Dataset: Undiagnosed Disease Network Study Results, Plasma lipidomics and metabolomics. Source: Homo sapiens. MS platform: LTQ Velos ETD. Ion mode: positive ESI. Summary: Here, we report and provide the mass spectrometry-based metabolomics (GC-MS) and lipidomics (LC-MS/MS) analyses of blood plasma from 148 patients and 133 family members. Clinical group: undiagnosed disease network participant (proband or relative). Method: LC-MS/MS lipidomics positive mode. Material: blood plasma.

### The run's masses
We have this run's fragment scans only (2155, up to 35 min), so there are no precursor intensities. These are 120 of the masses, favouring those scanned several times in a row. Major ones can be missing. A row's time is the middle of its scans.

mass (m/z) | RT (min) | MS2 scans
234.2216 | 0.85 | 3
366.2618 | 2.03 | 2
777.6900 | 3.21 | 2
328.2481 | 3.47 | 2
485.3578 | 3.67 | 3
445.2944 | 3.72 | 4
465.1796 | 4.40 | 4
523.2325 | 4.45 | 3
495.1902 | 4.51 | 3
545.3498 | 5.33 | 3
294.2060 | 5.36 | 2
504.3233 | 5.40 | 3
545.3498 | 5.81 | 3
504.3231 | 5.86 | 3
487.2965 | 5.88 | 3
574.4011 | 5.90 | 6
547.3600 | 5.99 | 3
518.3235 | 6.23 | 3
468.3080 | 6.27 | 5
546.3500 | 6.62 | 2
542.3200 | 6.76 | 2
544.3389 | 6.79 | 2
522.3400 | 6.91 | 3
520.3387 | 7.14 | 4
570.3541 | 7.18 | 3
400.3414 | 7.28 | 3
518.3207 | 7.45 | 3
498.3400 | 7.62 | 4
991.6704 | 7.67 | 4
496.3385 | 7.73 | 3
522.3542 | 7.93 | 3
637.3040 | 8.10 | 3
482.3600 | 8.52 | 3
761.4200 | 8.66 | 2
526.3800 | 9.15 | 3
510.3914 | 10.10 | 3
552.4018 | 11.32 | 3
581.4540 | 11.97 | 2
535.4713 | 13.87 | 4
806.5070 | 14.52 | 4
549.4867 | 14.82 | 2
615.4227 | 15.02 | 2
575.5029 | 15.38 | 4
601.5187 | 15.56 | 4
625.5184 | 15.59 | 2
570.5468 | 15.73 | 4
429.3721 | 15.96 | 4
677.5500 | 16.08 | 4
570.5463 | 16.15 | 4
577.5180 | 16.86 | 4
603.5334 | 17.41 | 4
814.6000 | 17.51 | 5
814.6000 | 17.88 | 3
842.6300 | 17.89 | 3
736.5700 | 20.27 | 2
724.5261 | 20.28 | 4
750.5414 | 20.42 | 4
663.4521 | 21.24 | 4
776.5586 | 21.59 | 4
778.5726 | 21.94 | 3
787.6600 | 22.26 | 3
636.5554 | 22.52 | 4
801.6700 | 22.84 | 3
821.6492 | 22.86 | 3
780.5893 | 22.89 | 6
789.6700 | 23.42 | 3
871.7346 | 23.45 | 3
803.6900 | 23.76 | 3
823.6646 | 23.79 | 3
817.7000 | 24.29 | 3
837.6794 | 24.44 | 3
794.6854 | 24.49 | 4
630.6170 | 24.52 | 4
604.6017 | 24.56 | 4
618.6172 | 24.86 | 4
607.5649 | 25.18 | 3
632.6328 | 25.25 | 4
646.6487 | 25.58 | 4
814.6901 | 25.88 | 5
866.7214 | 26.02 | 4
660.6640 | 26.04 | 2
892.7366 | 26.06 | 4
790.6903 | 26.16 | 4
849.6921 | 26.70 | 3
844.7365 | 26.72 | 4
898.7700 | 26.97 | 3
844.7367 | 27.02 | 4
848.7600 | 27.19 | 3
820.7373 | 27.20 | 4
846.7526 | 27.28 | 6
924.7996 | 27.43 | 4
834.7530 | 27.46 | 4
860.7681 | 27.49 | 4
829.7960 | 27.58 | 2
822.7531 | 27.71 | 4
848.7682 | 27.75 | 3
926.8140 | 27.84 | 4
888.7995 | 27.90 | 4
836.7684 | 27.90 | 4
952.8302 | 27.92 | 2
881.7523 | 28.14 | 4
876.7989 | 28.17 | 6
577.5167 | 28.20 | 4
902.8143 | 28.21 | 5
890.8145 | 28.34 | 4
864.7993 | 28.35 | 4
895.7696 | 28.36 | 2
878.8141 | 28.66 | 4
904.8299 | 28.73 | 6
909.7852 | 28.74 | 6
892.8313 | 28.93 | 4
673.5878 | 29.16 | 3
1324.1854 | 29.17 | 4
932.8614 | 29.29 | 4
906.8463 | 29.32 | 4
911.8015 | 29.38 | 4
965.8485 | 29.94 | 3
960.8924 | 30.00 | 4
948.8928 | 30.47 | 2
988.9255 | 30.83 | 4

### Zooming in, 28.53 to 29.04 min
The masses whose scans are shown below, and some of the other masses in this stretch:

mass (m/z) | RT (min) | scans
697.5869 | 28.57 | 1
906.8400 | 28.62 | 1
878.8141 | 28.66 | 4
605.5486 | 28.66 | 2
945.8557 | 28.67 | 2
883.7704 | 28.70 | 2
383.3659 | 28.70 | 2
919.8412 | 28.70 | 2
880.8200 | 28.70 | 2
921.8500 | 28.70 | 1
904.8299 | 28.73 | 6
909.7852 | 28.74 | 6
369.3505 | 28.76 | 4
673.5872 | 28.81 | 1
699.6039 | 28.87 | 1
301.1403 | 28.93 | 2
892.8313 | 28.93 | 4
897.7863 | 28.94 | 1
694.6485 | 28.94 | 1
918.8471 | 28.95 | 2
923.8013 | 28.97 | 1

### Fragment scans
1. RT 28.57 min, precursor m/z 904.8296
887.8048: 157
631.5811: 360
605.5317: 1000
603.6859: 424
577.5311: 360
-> Tentative composition C57H110NO6+.

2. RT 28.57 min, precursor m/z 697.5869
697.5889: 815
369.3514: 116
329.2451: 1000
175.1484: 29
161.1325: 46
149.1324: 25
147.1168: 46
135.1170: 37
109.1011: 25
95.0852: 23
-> Likely formula C47H78O2 ([M+Na]+, ion C47H78NaO2+). Likely class: Steroids and steroid derivatives.
Annotated peaks: m/z 697.5889 precursor | m/z 369.3514 C27H45+ | m/z 329.2451 C20H34NaO2+ | m/z 161.1325 C12H17+ | m/z 147.1168 C11H15+

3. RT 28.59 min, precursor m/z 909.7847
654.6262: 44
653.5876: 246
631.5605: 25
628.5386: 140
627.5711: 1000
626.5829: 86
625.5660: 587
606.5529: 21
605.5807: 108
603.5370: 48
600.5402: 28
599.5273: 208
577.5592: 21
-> Likely formula C57H106O6 ([M+Na]+, ion C57H106NaO6+). Likely class: Glycerolipids. This scan alone may not settle the call.
Annotated peaks: m/z 653.5876 C44H77O3+ | m/z 627.5711 C42H75O3+

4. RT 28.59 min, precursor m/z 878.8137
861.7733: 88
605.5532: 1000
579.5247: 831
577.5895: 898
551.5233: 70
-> The ion is C55H108NO6+. This scan alone may not settle the call.

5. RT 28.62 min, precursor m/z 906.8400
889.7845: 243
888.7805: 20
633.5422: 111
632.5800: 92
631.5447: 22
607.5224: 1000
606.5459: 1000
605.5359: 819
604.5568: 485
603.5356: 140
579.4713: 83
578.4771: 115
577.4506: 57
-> Tentative composition C57H110NO6+. What was isolated is the M+2 isotope of that ion.

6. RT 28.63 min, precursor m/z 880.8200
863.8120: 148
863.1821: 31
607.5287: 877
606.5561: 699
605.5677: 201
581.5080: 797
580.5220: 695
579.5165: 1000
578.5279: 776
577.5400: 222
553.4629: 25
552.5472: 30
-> Tentative composition C55H108NO6+. What was isolated is the M+2 isotope of that ion.

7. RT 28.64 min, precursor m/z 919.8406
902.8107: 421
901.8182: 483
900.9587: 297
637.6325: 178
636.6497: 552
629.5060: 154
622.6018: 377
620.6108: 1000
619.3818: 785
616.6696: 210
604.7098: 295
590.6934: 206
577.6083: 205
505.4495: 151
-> Tentative composition C57H111N2O6+. This ion alone may not settle the call.

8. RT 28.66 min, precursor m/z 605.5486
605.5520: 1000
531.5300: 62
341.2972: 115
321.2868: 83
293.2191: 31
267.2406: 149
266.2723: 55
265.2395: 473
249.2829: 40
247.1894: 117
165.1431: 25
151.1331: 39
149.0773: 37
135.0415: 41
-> The ion is C39H73O4+. This scan alone may not settle the call.

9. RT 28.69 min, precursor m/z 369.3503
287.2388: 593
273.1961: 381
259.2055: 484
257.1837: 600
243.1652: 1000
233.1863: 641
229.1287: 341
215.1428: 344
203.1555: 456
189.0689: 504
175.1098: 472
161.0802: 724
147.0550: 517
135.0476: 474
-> Tentative composition C27H45+. This scan alone may not settle the call. Some main peaks are unassigned, so the spectrum may be mixed.

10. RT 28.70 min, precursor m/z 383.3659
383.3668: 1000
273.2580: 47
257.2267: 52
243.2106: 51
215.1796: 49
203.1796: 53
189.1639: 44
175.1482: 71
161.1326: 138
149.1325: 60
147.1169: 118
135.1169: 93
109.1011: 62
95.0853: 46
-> The ion is C28H47+.
Annotated peaks: m/z 383.3668 precursor | m/z 273.2580 C20H33+ | m/z 257.2267 C19H29+ | m/z 243.2106 C18H27+ | m/z 215.1796 C16H23+ | m/z 203.1796 C15H23+ | m/z 189.1639 C14H21+ | m/z 175.1482 C13H19+ | m/z 161.1326 C12H17+ | m/z 149.1325 C11H17+ | m/z 147.1169 C11H15+ | m/z 135.1169 C10H15+ | m/z 109.1011 C8H13+ | m/z 95.0853 C7H11+

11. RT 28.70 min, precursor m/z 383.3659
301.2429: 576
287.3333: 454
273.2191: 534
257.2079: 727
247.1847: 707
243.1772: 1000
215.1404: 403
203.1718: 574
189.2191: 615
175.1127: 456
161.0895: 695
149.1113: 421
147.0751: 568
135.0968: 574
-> The ion is C28H47+. This scan alone may not settle the call. Some main peaks are unassigned, so the spectrum may be mixed.

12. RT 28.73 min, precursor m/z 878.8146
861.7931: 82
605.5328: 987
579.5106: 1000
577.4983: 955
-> The ion is C55H108NO6+. Some main peaks are unassigned, so the spectrum may be mixed.

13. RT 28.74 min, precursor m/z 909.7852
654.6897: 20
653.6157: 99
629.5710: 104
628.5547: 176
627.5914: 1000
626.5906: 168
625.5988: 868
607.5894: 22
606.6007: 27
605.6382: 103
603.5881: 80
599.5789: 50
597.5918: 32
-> The ion is C57H106NaO6+. This scan alone may not settle the call.

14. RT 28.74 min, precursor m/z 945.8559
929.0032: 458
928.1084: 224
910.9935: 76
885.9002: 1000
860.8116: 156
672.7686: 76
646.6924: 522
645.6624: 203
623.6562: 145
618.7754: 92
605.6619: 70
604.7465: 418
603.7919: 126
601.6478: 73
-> Tentative composition C59H113N2O6+. This ion alone may not settle the call.

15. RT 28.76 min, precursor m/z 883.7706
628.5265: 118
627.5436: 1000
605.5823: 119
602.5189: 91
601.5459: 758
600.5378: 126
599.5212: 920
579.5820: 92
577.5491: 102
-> The ion is C55H104NaO6+. This scan alone may not settle the call.

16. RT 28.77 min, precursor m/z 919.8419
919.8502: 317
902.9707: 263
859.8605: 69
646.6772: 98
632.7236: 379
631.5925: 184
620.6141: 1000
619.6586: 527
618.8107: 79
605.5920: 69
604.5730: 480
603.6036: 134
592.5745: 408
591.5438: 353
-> Tentative composition C57H111N2O6+. This ion alone may not settle the call.

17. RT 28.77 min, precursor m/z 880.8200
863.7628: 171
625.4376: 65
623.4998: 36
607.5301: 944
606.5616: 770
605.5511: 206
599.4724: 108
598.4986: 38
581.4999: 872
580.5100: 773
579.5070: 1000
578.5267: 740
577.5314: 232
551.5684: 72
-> The ion is C55H108NO6+. What was isolated is the M+2 isotope of that ion.

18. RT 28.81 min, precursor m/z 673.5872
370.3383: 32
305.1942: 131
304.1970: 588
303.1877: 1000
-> Tentative composition C47H77O2+. This scan alone may not settle the call.

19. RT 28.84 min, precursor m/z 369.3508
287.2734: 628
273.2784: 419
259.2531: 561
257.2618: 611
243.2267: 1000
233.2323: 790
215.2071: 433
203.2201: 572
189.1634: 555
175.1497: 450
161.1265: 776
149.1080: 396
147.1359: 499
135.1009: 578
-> Tentative composition C27H45+. This scan alone may not settle the call. Some main peaks are unassigned, so the spectrum may be mixed.

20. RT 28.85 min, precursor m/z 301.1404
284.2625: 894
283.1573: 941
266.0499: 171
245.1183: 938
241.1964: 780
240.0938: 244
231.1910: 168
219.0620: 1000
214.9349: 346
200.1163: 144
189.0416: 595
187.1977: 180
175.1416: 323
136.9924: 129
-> Tentative composition C16H22NaO4+.

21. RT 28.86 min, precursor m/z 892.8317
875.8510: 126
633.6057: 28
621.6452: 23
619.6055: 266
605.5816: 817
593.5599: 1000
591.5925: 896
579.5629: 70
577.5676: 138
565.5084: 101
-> The ion is C56H110NO6+. This scan alone may not settle the call.

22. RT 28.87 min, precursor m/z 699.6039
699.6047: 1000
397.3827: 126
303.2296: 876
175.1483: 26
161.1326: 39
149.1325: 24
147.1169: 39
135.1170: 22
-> Likely SE 29:1/18:2, CCCCCC=CCC=CCCCCCCCC(=O)OC1CCC2(C)C(=CCC3C2CCC2(C)C(C(C)CCC(CC)C(C)C)CCC32)C1 or a close isomer (C47H80O2, [M+Na]+). Likely class: Steroids and steroid derivatives.
Annotated peaks: m/z 699.6047 precursor | m/z 397.3827 C29H49+ | m/z 303.2296 C18H32NaO2+ | m/z 161.1326 C12H17+ | m/z 147.1169 C11H15+

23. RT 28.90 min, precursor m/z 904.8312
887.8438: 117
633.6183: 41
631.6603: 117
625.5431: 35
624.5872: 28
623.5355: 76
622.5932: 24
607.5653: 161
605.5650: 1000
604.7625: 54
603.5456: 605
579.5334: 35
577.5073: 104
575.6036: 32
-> This mass peaks at the same time as that of scan 3, and together they fit one molecule, C57H106O6, as [M+Na]+ there and [M+NH4]+ here. The ion is then C57H110NO6+.

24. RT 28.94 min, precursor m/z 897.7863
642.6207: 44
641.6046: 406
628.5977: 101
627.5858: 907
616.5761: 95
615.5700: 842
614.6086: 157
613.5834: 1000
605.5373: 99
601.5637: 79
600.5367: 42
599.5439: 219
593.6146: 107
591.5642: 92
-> Tentative composition C56H106NaO6+. This scan alone may not settle the call.

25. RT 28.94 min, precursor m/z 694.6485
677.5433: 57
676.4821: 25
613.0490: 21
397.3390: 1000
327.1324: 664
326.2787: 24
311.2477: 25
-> Elutes with scan 22, and the two masses fit one molecule, C47H80O2, as [M+Na]+ there and [M+NH4]+ here. So this ion is probably C47H84NO2+.

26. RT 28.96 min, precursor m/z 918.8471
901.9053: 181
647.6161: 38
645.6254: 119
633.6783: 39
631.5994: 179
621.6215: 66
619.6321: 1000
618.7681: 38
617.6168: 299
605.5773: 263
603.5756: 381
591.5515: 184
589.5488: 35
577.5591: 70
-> Tentative composition C58H112NO6+.

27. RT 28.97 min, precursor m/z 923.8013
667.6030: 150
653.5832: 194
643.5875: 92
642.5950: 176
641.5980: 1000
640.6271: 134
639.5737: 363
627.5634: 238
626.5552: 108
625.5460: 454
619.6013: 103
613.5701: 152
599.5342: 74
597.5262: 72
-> Tentative composition C58H108NaO6+. This ion alone may not settle the call.

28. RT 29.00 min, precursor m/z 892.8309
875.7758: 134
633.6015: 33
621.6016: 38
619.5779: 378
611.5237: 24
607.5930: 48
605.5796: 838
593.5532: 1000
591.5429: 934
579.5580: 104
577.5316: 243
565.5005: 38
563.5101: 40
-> The ion is C56H110NO6+.

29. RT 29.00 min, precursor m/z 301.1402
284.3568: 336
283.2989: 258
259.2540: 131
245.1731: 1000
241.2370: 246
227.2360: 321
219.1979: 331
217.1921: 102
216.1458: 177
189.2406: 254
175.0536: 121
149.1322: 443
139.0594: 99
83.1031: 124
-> Tentative composition C16H22NaO4+. Some main peaks are unassigned, so the spectrum may be mixed.

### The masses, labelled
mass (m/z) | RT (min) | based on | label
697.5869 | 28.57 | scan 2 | probably C47H78O2 [M+Na]+
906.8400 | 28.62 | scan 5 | perhaps an isotope peak of C57H110NO6+
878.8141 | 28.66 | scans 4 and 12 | probably C55H108NO6+
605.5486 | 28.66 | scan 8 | probably C39H73O4+
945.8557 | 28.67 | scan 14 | tentatively C59H113N2O6+
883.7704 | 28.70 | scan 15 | probably C55H104NaO6+
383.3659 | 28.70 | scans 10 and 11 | C28H47+
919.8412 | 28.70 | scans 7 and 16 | tentatively C57H111N2O6+
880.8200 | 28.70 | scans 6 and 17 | perhaps an isotope peak of C55H108NO6+
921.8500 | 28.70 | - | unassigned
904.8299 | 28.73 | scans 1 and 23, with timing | probably [M+NH4]+ of the molecule that gives 909.7852 (C57H106O6)
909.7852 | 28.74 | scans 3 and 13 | probably C57H106O6 [M+Na]+
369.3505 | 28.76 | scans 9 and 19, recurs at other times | tentatively C27H45+ (the spectrum may be mixed) (perhaps background, or a peak's tail)
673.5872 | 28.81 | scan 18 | tentatively C47H77O2+
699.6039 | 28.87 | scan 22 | likely SE 29:1/18:2 or an isomer, C47H80O2 [M+Na]+
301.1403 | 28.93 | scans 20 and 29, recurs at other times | tentatively C16H22NaO4+ (perhaps background, or a peak's tail)
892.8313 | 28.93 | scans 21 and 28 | probably C56H110NO6+
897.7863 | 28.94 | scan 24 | tentatively C56H106NaO6+
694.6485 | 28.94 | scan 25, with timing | probably [M+NH4]+ of the molecule that gives 699.6039 (likely SE 29:1/18:2 or an isomer)
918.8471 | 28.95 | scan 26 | tentatively C58H112NO6+
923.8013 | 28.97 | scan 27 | tentatively C58H108NaO6+

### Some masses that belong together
- At 28.74 min, 2 masses probably come from one molecule, C57H106O6: 909.7852 [M+Na]+ and 904.8299 [M+NH4]+.
- At 28.87 min, 2 masses probably come from one molecule, likely SE 29:1/18:2 or an isomer (C47H80O2): 699.6039 [M+Na]+ and 694.6485 [M+NH4]+.